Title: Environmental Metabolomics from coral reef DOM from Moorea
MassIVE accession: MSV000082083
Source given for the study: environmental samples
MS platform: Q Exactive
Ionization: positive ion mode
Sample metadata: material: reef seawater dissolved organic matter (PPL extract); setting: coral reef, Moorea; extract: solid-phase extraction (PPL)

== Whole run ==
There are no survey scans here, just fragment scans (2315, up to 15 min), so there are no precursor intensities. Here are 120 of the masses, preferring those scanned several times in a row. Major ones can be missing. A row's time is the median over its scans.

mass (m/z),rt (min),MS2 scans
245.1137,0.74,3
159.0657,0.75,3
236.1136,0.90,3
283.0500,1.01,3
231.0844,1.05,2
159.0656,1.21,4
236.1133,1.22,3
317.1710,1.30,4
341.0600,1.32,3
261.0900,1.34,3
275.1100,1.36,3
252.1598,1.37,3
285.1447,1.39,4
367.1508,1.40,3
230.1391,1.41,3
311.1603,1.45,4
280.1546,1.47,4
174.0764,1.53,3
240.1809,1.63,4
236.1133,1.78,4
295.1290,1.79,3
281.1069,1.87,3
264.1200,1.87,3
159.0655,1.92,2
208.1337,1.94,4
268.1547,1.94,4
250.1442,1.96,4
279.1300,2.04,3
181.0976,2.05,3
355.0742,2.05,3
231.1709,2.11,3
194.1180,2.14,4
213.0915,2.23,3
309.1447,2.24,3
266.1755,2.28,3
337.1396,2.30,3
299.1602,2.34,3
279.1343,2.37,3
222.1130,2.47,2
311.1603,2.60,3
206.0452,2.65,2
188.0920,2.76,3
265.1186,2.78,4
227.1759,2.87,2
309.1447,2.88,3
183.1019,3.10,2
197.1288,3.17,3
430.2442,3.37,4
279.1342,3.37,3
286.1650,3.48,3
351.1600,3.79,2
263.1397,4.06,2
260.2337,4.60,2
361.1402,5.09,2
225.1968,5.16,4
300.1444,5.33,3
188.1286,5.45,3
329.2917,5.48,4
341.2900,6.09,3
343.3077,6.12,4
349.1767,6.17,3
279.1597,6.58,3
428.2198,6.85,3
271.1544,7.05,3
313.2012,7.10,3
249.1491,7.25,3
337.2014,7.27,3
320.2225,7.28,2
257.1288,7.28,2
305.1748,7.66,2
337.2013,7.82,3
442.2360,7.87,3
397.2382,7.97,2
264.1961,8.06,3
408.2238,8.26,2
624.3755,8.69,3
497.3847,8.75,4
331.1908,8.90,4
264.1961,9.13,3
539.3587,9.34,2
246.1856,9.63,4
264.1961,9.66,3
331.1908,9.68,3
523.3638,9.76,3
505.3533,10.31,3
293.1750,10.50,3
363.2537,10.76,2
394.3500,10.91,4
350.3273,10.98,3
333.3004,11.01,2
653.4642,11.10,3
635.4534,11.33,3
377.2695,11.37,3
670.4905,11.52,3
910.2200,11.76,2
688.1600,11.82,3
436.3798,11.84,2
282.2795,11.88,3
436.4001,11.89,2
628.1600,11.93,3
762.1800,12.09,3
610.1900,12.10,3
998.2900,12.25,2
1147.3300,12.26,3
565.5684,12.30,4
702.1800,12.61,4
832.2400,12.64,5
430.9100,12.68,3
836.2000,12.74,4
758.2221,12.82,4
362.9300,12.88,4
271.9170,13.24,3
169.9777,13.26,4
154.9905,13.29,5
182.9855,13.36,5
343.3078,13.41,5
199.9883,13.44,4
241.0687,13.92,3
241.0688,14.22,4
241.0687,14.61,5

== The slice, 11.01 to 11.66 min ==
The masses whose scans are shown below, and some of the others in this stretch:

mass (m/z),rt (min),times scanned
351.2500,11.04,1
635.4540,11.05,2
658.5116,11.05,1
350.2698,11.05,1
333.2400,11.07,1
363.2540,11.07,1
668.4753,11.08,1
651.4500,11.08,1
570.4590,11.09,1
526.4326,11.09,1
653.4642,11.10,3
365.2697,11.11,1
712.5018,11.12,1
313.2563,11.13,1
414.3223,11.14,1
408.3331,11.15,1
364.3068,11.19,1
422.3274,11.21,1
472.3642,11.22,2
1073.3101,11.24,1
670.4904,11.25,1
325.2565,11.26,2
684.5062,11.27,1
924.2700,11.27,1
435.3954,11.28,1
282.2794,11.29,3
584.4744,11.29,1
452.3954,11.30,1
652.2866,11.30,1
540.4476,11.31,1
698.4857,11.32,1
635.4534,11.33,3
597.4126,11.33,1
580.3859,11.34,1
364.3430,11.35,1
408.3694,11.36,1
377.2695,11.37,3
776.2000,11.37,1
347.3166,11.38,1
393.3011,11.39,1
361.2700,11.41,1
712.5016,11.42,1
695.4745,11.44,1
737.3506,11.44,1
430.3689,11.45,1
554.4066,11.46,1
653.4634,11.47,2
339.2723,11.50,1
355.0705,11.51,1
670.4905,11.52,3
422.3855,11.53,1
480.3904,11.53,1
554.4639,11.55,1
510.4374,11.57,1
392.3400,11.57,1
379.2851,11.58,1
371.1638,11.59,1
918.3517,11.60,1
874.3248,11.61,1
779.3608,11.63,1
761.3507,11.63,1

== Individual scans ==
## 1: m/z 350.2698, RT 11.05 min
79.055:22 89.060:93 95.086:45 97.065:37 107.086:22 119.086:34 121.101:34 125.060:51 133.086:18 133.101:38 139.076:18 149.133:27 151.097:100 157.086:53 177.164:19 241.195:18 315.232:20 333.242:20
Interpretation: C21H36NO3+; most likely C21H32O3 as [M+NH4]+. No structure assigned. (p = 0.75).
Assigned peaks:
- 333.242 C21H33O3+ (loss of NH3)
- 315.232 C21H31O2+ (loss of H2O + NH3)
- 241.195 C18H25+
- 177.164 C13H21+ (loss of C8H15NO3)
- 157.086 C8H13O3+ (loss of C13H23N)
- 149.133 C11H17+
- 139.076 C8H11O2+
- 133.101 C10H13+
- 125.060 C7H9O2+
- 121.101 C9H13+
- 119.086 C9H11+
- 107.086 C8H11+
- 97.065 C6H9O+
- 95.086 C7H11+
- 79.055 C6H7+

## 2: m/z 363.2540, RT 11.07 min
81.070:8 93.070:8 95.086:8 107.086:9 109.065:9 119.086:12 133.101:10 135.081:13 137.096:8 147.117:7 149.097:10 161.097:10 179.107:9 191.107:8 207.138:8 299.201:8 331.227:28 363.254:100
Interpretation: Composition C22H35O4+; not identified further. (p = 1.00).
Assigned peaks:
- 363.254 precursor
- 331.227 C21H31O3+ (loss of CH4O)
- 299.201 C20H27O2+
- 207.138 C13H19O2+ (loss of C9H16O2)
- 191.107 C12H15O2+ (loss of C10H20O2)
- 179.107 C11H15O2+ (loss of C11H20O2)
- 161.097 C11H13O+
- 149.097 C10H13O+
- 147.117 C11H15+
- 137.096 C9H13O+
- 135.081 C9H11O+
- 133.101 C10H13+
- 119.086 C9H11+
- 109.065 C7H9O+
- 107.086 C8H11+
- 95.086 C7H11+
- 93.070 C7H9+
- 81.070 C6H9+

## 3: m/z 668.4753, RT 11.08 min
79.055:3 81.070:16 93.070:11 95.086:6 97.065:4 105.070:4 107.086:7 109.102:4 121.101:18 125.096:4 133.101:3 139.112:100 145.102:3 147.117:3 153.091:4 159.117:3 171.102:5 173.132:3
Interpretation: Formula candidates: C37H66NO9+, score 0.58. Under C37H66NO9+: assigned product ions: 171.102 C9H15O3+, 153.091 C9H13O2+, 139.112 C9H15O+, 125.096 C8H13O+, 121.101 C9H13+, 107.086 C8H11+, 95.086 C7H11+, 93.070 C7H9+, 81.070 C6H9+. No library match.

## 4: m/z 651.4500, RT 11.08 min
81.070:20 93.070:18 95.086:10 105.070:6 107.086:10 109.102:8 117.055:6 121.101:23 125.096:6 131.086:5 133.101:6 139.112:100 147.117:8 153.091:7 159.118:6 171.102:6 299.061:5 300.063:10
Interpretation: Formula only (level 4): C37H62O9, [M+H]+.
Assigned peaks:
- 171.102 C9H15O3+
- 159.118 C12H15+
- 153.091 C9H13O2+
- 147.117 C11H15+
- 139.112 C9H15O+
- 133.101 C10H13+
- 131.086 C10H11+
- 125.096 C8H13O+
- 121.101 C9H13+
- 117.055 C5H9O3+
- 109.102 C8H13+
- 107.086 C8H11+
- 105.070 C8H9+
- 95.086 C7H11+
- 93.070 C7H9+
- 81.070 C6H9+

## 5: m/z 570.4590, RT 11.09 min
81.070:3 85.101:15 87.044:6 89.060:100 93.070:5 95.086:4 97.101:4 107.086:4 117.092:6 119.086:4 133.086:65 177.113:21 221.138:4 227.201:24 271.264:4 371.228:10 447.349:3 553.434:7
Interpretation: C29H64NO9+; most likely C29H60O9 as [M+NH4]+. No structure assigned. (p = 0.96). Class: Organooxygen compounds.
Assigned peaks:
- 553.434 C29H61O9+ (loss of NH3)
- 371.228 C16H35O9+ (loss of C13H29N)
- 271.264 C17H35O2+
- 227.201 C14H27O2+
- 177.113 C8H17O4+
- 133.086 C6H13O3+
- 119.086 C9H11+
- 117.092 C6H13O2+
- 107.086 C8H11+
- 95.086 C7H11+
- 93.070 C7H9+
- 89.060 C4H9O2+
- 87.044 C4H7O2+
- 85.101 C6H13+

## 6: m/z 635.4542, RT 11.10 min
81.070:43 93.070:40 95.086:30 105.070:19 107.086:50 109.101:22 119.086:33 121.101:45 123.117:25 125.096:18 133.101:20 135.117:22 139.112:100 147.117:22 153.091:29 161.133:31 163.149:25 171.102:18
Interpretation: Tentative composition C37H63O8+. (p = 0.74).
Assigned peaks:
- 171.102 C9H15O3+
- 163.149 C12H19+
- 161.133 C12H17+
- 153.091 C9H13O2+
- 147.117 C11H15+
- 139.112 C9H15O+
- 135.117 C10H15+
- 133.101 C10H13+
- 125.096 C8H13O+
- 123.117 C9H15+
- 121.101 C9H13+
- 119.086 C9H11+
- 109.101 C8H13+
- 107.086 C8H11+
- 105.070 C8H9+
- 95.086 C7H11+
- 93.070 C7H9+
- 81.070 C6H9+

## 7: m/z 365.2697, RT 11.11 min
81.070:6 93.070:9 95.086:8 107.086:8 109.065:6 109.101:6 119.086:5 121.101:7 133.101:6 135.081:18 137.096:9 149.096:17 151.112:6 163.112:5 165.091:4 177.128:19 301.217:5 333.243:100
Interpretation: Composition C22H37O4+; not identified further. (p = 1.00).
Assigned peaks:
- 333.243 C21H33O3+ (loss of CH4O)
- 301.217 C20H29O2+
- 177.128 C12H17O+ (loss of C10H20O3)
- 165.091 C10H13O2+
- 163.112 C11H15O+
- 151.112 C10H15O+
- 149.096 C10H13O+
- 137.096 C9H13O+
- 135.081 C9H11O+
- 133.101 C10H13+
- 121.101 C9H13+
- 119.086 C9H11+
- 109.101 C8H13+
- 109.065 C7H9O+
- 107.086 C8H11+
- 95.086 C7H11+
- 93.070 C7H9+
- 81.070 C6H9+

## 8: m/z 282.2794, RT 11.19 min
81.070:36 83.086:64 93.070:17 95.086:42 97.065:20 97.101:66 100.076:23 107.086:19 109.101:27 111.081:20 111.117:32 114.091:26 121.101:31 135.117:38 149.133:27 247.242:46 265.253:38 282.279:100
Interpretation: Composition C18H36NO+; not identified further. (p = 1.00). Class: Fatty Acyls.
Assigned peaks:
- 282.279 precursor
- 265.253 C18H33O+ (loss of NH3)
- 247.242 C18H31+ (loss of H2O + NH3)
- 149.133 C11H17+
- 135.117 C10H15+
- 121.101 C9H13+
- 114.091 C6H12NO+ (loss of C12H24)
- 111.117 C8H15+ (loss of C10H21NO)
- 111.081 C7H11O+ (loss of C11H25N)
- 109.101 C8H13+ (loss of C10H23NO)
- 107.086 C8H11+
- 100.076 C5H10NO+ (loss of C13H26)
- 97.101 C7H13+ (loss of C11H23NO)
- 97.065 C6H9O+ (loss of C12H27N)
- 95.086 C7H11+ (loss of C11H25NO)
- 93.070 C7H9+
- 83.086 C6H11+ (loss of C12H25NO)
- 81.070 C6H9+

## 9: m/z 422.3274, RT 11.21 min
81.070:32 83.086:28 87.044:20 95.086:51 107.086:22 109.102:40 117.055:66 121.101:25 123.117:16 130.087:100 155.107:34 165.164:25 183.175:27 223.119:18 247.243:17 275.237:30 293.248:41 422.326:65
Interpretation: Tentative composition C25H44NO4+. (p = 0.82).
Assigned peaks:
- 422.326 precursor
- 293.248 C19H33O2+ (loss of C6H11NO2)
- 275.237 C19H31O+ (loss of C6H13NO3)
- 247.243 C18H31+ (loss of C7H13NO4)
- 183.175 C12H23O+
- 165.164 C12H21+
- 155.107 C9H15O2+
- 130.087 C6H12NO2+
- 123.117 C9H15+
- 121.101 C9H13+
- 117.055 C5H9O3+
- 109.102 C8H13+
- 107.086 C8H11+
- 95.086 C7H11+
- 87.044 C4H7O2+
- 83.086 C6H11+
- 81.070 C6H9+

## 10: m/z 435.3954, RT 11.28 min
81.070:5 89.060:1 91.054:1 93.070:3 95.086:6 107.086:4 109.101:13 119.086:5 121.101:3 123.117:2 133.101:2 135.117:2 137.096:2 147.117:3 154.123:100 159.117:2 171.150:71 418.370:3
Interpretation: Composition C27H51N2O2+; not identified further. (p = 1.00).
Assigned peaks:
- 171.150 C9H19N2O+
- 154.123 C9H16NO+
- 119.086 C9H11+
- 109.101 C8H13+
- 107.086 C8H11+
- 95.086 C7H11+
- 81.070 C6H9+

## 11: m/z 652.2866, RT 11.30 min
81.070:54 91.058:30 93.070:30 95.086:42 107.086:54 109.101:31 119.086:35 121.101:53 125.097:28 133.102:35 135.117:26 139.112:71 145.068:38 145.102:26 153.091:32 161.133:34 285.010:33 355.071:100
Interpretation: By mass alone: 161.133 C12H17+, 153.091 C9H13O2+, 145.102 C11H13+, 139.112 C9H15O+, 135.117 C10H15+, 133.102 C10H13+, 125.097 C8H13O+, 121.101 C9H13+, 119.086 C9H11+, 109.101 C8H13+, 107.086 C8H11+, 95.086 C7H11+, 93.070 C7H9+, 81.070 C6H9+. Formula: undetermined. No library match.

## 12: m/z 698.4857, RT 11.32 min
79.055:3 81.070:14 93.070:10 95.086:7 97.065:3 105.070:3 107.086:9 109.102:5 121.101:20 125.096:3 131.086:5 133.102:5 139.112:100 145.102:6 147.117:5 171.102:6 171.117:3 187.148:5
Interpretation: C38H68NO10+; most likely C38H64O10 as [M+NH4]+. No structure assigned. (p = 0.85).
Assigned peaks:
- 187.148 C14H19+
- 171.102 C9H15O3+
- 147.117 C11H15+
- 145.102 C11H13+
- 139.112 C9H15O+
- 133.102 C10H13+
- 131.086 C10H11+
- 121.101 C9H13+
- 109.102 C8H13+
- 107.086 C8H11+
- 95.086 C7H11+
- 93.070 C7H9+
- 81.070 C6H9+

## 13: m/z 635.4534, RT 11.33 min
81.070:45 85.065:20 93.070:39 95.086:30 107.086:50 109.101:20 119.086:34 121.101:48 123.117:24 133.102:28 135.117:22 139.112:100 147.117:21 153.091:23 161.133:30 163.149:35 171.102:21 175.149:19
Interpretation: Tentative composition C37H63O8+. (p = 0.74).
Assigned peaks:
- 175.149 C13H19+
- 171.102 C9H15O3+
- 163.149 C12H19+
- 161.133 C12H17+
- 153.091 C9H13O2+
- 147.117 C11H15+
- 139.112 C9H15O+
- 135.117 C10H15+
- 133.102 C10H13+
- 123.117 C9H15+
- 121.101 C9H13+
- 119.086 C9H11+
- 109.101 C8H13+
- 107.086 C8H11+
- 95.086 C7H11+
- 93.070 C7H9+
- 85.065 C5H9O+
- 81.070 C6H9+

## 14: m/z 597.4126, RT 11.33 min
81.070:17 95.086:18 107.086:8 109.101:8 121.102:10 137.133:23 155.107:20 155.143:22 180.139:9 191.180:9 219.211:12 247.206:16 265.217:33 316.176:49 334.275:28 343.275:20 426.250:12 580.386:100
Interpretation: C32H57N2O8+; most likely C32H53NO8 as [M+NH4]+. No structure assigned. (p = 0.90).
Assigned peaks:
- 580.386 C32H54NO8+ (loss of NH3)
- 426.250 C22H36NO7+ (loss of C10H21NO)
- 343.275 C22H35N2O+
- 334.275 C21H36NO2+
- 316.176 C15H26NO6+
- 265.217 C17H29O2+
- 247.206 C17H27O+
- 219.211 C16H27+
- 191.180 C14H23+
- 180.139 C11H18NO+
- 155.143 C10H19O+
- 155.107 C9H15O2+
- 137.133 C10H17+
- 121.102 C9H13+
- 109.101 C8H13+
- 107.086 C8H11+
- 95.086 C7H11+
- 81.070 C6H9+

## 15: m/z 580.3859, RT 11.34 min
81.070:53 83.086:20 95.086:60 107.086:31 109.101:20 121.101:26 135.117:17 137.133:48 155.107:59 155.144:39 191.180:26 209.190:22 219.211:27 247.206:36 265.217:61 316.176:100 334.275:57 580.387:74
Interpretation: Elutes with scan 14, and together they fit one molecule, C32H53NO8, as [M+NH4]+ there and [M+H]+ here. The ion is then C32H54NO8+.
Assigned peaks:
- 580.387 precursor
- 334.275 C21H36NO2+
- 316.176 C15H26NO6+
- 265.217 C17H29O2+
- 247.206 C17H27O+
- 219.211 C16H27+
- 209.190 C14H25O+
- 191.180 C14H23+
- 155.144 C10H19O+
- 155.107 C9H15O2+
- 137.133 C10H17+
- 135.117 C10H15+
- 121.101 C9H13+
- 109.101 C8H13+
- 107.086 C8H11+
- 95.086 C7H11+
- 83.086 C6H11+
- 81.070 C6H9+

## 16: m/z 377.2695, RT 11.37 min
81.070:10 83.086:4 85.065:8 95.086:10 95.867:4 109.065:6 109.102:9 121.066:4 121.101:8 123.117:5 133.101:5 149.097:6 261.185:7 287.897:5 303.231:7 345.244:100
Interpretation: Composition C23H37O4+; not identified further. (p = 0.98).
Assigned peaks:
- 345.244 C22H33O3+ (loss of CH4O)
- 261.185 C17H25O2+ (loss of C6H12O2)
- 149.097 C10H13O+
- 133.101 C10H13+
- 123.117 C9H15+
- 121.101 C9H13+
- 121.066 C8H9O+
- 109.102 C8H13+
- 109.065 C7H9O+
- 95.086 C7H11+
- 85.065 C5H9O+
- 83.086 C6H11+
- 81.070 C6H9+

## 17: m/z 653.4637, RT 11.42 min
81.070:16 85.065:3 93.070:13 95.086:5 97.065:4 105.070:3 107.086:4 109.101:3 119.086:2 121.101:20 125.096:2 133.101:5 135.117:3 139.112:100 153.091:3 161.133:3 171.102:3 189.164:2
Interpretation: Tentative composition C37H65O9+. (p = 0.56).
Assigned peaks:
- 139.112 C9H15O+
- 133.101 C10H13+
- 121.101 C9H13+
- 95.086 C7H11+
- 93.070 C7H9+
- 81.070 C6H9+

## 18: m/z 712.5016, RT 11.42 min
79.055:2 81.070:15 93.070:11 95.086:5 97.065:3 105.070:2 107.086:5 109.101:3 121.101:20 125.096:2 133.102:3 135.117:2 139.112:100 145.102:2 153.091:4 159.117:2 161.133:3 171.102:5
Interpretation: Formula candidates: C39H70NO10+, score 0.59. Under C39H70NO10+: peaks explained: 171.102 C9H15O3+, 153.091 C9H13O2+, 139.112 C9H15O+, 121.101 C9H13+, 107.086 C8H11+, 95.086 C7H11+, 93.070 C7H9+, 81.070 C6H9+. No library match.

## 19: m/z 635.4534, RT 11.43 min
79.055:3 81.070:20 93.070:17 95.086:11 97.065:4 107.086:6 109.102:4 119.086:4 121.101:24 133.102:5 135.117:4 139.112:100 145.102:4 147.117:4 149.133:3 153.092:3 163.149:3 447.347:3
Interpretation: Tentative composition C37H63O8+. (p = 0.74).
Assigned peaks:
- 139.112 C9H15O+
- 135.117 C10H15+
- 133.102 C10H13+
- 121.101 C9H13+
- 107.086 C8H11+
- 97.065 C6H9O+
- 95.086 C7H11+
- 93.070 C7H9+
- 81.070 C6H9+

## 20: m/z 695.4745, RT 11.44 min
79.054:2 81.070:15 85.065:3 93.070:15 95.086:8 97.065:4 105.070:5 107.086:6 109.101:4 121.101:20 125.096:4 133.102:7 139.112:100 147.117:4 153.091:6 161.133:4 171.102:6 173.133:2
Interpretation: Tentative composition C39H67O10+. (p = 0.54).
Assigned peaks:
- 171.102 C9H15O3+
- 161.133 C12H17+
- 153.091 C9H13O2+
- 147.117 C11H15+
- 139.112 C9H15O+
- 133.102 C10H13+
- 125.096 C8H13O+
- 121.101 C9H13+
- 109.101 C8H13+
- 107.086 C8H11+
- 105.070 C8H9+
- 97.065 C6H9O+
- 95.086 C7H11+
- 93.070 C7H9+
- 81.070 C6H9+

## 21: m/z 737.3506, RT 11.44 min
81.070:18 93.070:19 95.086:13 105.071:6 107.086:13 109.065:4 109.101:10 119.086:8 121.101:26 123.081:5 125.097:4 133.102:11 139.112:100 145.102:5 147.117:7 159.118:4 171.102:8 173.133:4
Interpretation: By mass alone: 171.102 C9H15O3+, 147.117 C11H15+, 139.112 C9H15O+, 133.102 C10H13+, 121.101 C9H13+, 119.086 C9H11+, 109.101 C8H13+, 107.086 C8H11+, 95.086 C7H11+, 93.070 C7H9+, 81.070 C6H9+. Formula candidates: C36H53N2O14+, score 0.18. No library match.

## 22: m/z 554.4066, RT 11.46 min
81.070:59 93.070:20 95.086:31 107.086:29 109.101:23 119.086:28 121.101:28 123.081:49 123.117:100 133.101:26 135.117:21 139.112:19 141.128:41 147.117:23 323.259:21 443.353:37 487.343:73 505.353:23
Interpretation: Tentative composition C31H56NO7+. (p = 0.82).
Assigned peaks:
- 505.353 C30H49O6+
- 487.343 C30H47O5+
- 443.353 C29H47O3+
- 323.259 C20H35O3+
- 147.117 C11H15+
- 141.128 C9H17O+
- 139.112 C9H15O+
- 135.117 C10H15+
- 133.101 C10H13+
- 123.117 C9H15+
- 123.081 C8H11O+
- 121.101 C9H13+
- 119.086 C9H11+
- 109.101 C8H13+
- 107.086 C8H11+
- 95.086 C7H11+
- 93.070 C7H9+
- 81.070 C6H9+

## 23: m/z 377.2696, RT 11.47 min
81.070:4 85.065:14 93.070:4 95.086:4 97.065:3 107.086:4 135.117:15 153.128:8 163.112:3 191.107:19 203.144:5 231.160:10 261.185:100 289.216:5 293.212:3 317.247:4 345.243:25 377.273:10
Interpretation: Composition C23H37O4+; not identified further. (p = 0.99).
Assigned peaks:
- 377.273 precursor
- 345.243 C22H33O3+ (loss of CH4O)
- 289.216 C19H29O2+ (loss of C4H8O2)
- 261.185 C17H25O2+ (loss of C6H12O2)
- 231.160 C12H23O4+ (loss of C11H14)
- 203.144 C14H19O+ (loss of C9H18O3)
- 191.107 C12H15O2+ (loss of C11H22O2)
- 153.128 C10H17O+
- 135.117 C10H15+
- 85.065 C5H9O+

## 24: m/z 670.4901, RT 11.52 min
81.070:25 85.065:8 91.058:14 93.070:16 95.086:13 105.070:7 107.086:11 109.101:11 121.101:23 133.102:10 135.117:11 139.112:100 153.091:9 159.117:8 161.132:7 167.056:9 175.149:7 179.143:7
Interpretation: C37H68NO9+; most likely C37H64O9 as [M+NH4]+. No structure assigned. (p = 0.83).
Assigned peaks:
- 179.143 C12H19O+
- 175.149 C13H19+
- 167.056 C5H11O6+
- 161.132 C12H17+
- 159.117 C12H15+
- 153.091 C9H13O2+
- 139.112 C9H15O+
- 135.117 C10H15+
- 133.102 C10H13+
- 121.101 C9H13+
- 109.101 C8H13+
- 107.086 C8H11+
- 105.070 C8H9+
- 95.086 C7H11+
- 93.070 C7H9+
- 85.065 C5H9O+
- 81.070 C6H9+

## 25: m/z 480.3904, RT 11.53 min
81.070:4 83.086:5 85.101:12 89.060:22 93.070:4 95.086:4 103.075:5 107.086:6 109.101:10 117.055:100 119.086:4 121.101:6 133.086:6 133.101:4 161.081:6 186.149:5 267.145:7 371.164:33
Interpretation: C25H54NO7+; most likely C25H50O7 as [M+NH4]+. No structure assigned. (p = 0.95). Class: Carboxylic acids and derivatives.
Assigned peaks:
- 267.145 C11H23O7+
- 186.149 C10H20NO2+
- 161.081 C7H13O4+
- 133.101 C10H13+
- 121.101 C9H13+
- 119.086 C9H11+
- 117.055 C5H9O3+
- 109.101 C8H13+
- 107.086 C8H11+
- 103.075 C5H11O2+
- 95.086 C7H11+
- 93.070 C7H9+
- 85.101 C6H13+
- 83.086 C6H11+
- 81.070 C6H9+
Candidates for C25H50O7 [M+NH4]+, with the chance of each:
- CCCCCCCCCCCCCCOCCOCCOCCOCCOCC(=O)OC (in silico) (0.14)
- none of these (0.86)

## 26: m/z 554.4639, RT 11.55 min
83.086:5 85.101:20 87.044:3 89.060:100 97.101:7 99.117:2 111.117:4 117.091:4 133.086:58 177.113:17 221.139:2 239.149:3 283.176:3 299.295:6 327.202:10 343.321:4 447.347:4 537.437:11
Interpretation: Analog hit: Polidocanol | CCCCCCCCCCCCOCCOCCOCCOCCOCCOCCOCCOCCOCCO | [M+NH4]+ | delta -46.0055 | -CH2O2. Likely C29H60O8, observed as [M+NH4]+. The link is tentative.
Assigned peaks:
- 537.437 C29H61O8+ (loss of NH3)
- 327.202 C14H31O8+
- 283.176 C12H27O7+
- 239.149 C10H23O6+
- 117.091 C6H13O2+
- 111.117 C8H15+
- 99.117 C7H15+
- 97.101 C7H13+
- 87.044 C4H7O2+
- 85.101 C6H13+
- 83.086 C6H11+

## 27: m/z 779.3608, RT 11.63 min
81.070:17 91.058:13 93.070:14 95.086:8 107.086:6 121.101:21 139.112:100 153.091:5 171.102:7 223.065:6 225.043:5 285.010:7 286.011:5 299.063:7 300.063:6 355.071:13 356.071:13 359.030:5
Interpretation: By mass alone: 171.102 C9H15O3+, 153.091 C9H13O2+, 139.112 C9H15O+, 121.101 C9H13+, 107.086 C8H11+, 95.086 C7H11+, 93.070 C7H9+, 81.070 C6H9+. Formula: undetermined. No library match.

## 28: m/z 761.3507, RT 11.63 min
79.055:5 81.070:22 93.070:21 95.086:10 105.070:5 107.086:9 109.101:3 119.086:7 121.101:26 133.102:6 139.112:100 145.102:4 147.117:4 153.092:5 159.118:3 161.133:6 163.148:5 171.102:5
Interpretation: By mass alone: 161.133 C12H17+, 139.112 C9H15O+, 133.102 C10H13+, 121.101 C9H13+, 119.086 C9H11+, 107.086 C8H11+, 95.086 C7H11+, 93.070 C7H9+, 81.070 C6H9+, 79.055 C6H7+. Formula: undetermined. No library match.

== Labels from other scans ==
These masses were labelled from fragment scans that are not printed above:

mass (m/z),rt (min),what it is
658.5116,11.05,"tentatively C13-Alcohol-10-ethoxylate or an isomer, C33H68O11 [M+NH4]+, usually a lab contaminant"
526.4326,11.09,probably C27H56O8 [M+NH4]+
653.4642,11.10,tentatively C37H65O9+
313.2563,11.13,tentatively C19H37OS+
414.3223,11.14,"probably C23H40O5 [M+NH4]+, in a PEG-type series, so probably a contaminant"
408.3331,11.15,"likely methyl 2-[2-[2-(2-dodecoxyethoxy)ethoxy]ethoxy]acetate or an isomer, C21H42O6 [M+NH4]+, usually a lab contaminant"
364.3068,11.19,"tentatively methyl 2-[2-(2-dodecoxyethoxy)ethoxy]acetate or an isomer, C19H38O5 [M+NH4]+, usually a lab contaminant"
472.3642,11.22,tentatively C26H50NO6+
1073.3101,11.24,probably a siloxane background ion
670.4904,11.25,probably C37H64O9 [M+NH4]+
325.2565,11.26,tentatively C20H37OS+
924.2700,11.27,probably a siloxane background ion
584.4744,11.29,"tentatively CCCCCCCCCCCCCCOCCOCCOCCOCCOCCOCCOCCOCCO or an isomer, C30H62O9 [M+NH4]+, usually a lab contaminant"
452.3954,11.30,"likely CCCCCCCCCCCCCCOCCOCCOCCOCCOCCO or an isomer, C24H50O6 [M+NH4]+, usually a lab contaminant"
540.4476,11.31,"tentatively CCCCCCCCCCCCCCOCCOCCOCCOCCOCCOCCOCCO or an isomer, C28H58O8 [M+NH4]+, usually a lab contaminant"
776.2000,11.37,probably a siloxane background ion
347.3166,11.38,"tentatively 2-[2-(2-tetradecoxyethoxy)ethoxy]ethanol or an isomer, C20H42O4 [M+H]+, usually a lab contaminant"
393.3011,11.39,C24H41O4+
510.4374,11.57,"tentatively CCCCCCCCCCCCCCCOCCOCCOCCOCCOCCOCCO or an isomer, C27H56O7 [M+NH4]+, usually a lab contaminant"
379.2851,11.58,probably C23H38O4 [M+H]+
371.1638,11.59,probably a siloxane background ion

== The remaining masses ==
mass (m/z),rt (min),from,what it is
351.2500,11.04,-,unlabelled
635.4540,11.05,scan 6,tentatively C37H63O8+
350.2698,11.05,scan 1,probably C21H32O3 [M+NH4]+
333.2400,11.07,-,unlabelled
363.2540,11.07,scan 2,C22H35O4+
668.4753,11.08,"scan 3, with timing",probably [M+NH4]+ of the molecule that gives 651.4500 (C37H62O9)
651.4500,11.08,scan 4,probably C37H62O9 [M+H]+
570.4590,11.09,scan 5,probably C29H60O9 [M+NH4]+
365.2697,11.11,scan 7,C22H37O4+
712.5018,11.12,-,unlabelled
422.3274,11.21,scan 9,tentatively C25H44NO4+
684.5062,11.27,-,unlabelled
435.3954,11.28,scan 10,C27H51N2O2+
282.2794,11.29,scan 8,C18H36NO+
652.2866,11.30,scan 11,unlabelled
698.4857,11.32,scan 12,probably C38H64O10 [M+NH4]+
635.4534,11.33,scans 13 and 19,tentatively C37H63O8+
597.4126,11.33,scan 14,probably C32H53NO8 [M+NH4]+
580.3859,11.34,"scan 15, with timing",probably [M+H]+ of the molecule that gives 597.4126 (C32H53NO8)
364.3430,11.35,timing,"probably [M+NH4]+ of the molecule that gives 347.3166 (tentatively 2-[2-(2-tetradecoxyethoxy)ethoxy]ethanol or an isomer), usually a lab contaminant"
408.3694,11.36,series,"likely an ethoxylated polymer, in a series 44.026 Da apart in neutral mass"
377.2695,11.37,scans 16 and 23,C23H37O4+
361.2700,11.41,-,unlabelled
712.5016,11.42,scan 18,unlabelled
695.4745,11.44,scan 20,tentatively C39H67O10+
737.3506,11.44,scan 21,unlabelled
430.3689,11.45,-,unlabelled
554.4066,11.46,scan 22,tentatively C31H56NO7+
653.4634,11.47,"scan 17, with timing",probably [M+H]+ of the molecule that gives 670.4905 (C37H64O9)
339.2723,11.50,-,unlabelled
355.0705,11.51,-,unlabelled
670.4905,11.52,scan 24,probably C37H64O9 [M+NH4]+
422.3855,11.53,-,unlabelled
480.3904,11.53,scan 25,probably C25H50O7 [M+NH4]+
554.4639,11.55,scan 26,probably C29H60O8 [M+NH4]+
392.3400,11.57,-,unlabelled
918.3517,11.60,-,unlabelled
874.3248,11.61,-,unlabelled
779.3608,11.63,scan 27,unlabelled
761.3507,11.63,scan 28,unlabelled

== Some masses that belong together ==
- At 11.08 min, 2 masses probably come from one molecule, C37H62O9: 651.4500 [M+H]+ and 668.4753 [M+NH4]+.
- At 11.33 min, 2 masses probably come from one molecule, C32H53NO8: 597.4126 [M+NH4]+ and 580.3859 [M+H]+.
- At 11.38 min, 2 masses probably come from one molecule, tentatively 2-[2-(2-tetradecoxyethoxy)ethoxy]ethanol or an isomer (C20H42O4), usually a lab contaminant: 347.3166 [M+H]+ and 364.3430 [M+NH4]+.
- At 11.52 min, 2 masses probably come from one molecule, C37H64O9: 670.4905 [M+NH4]+ and 653.4634 [M+H]+.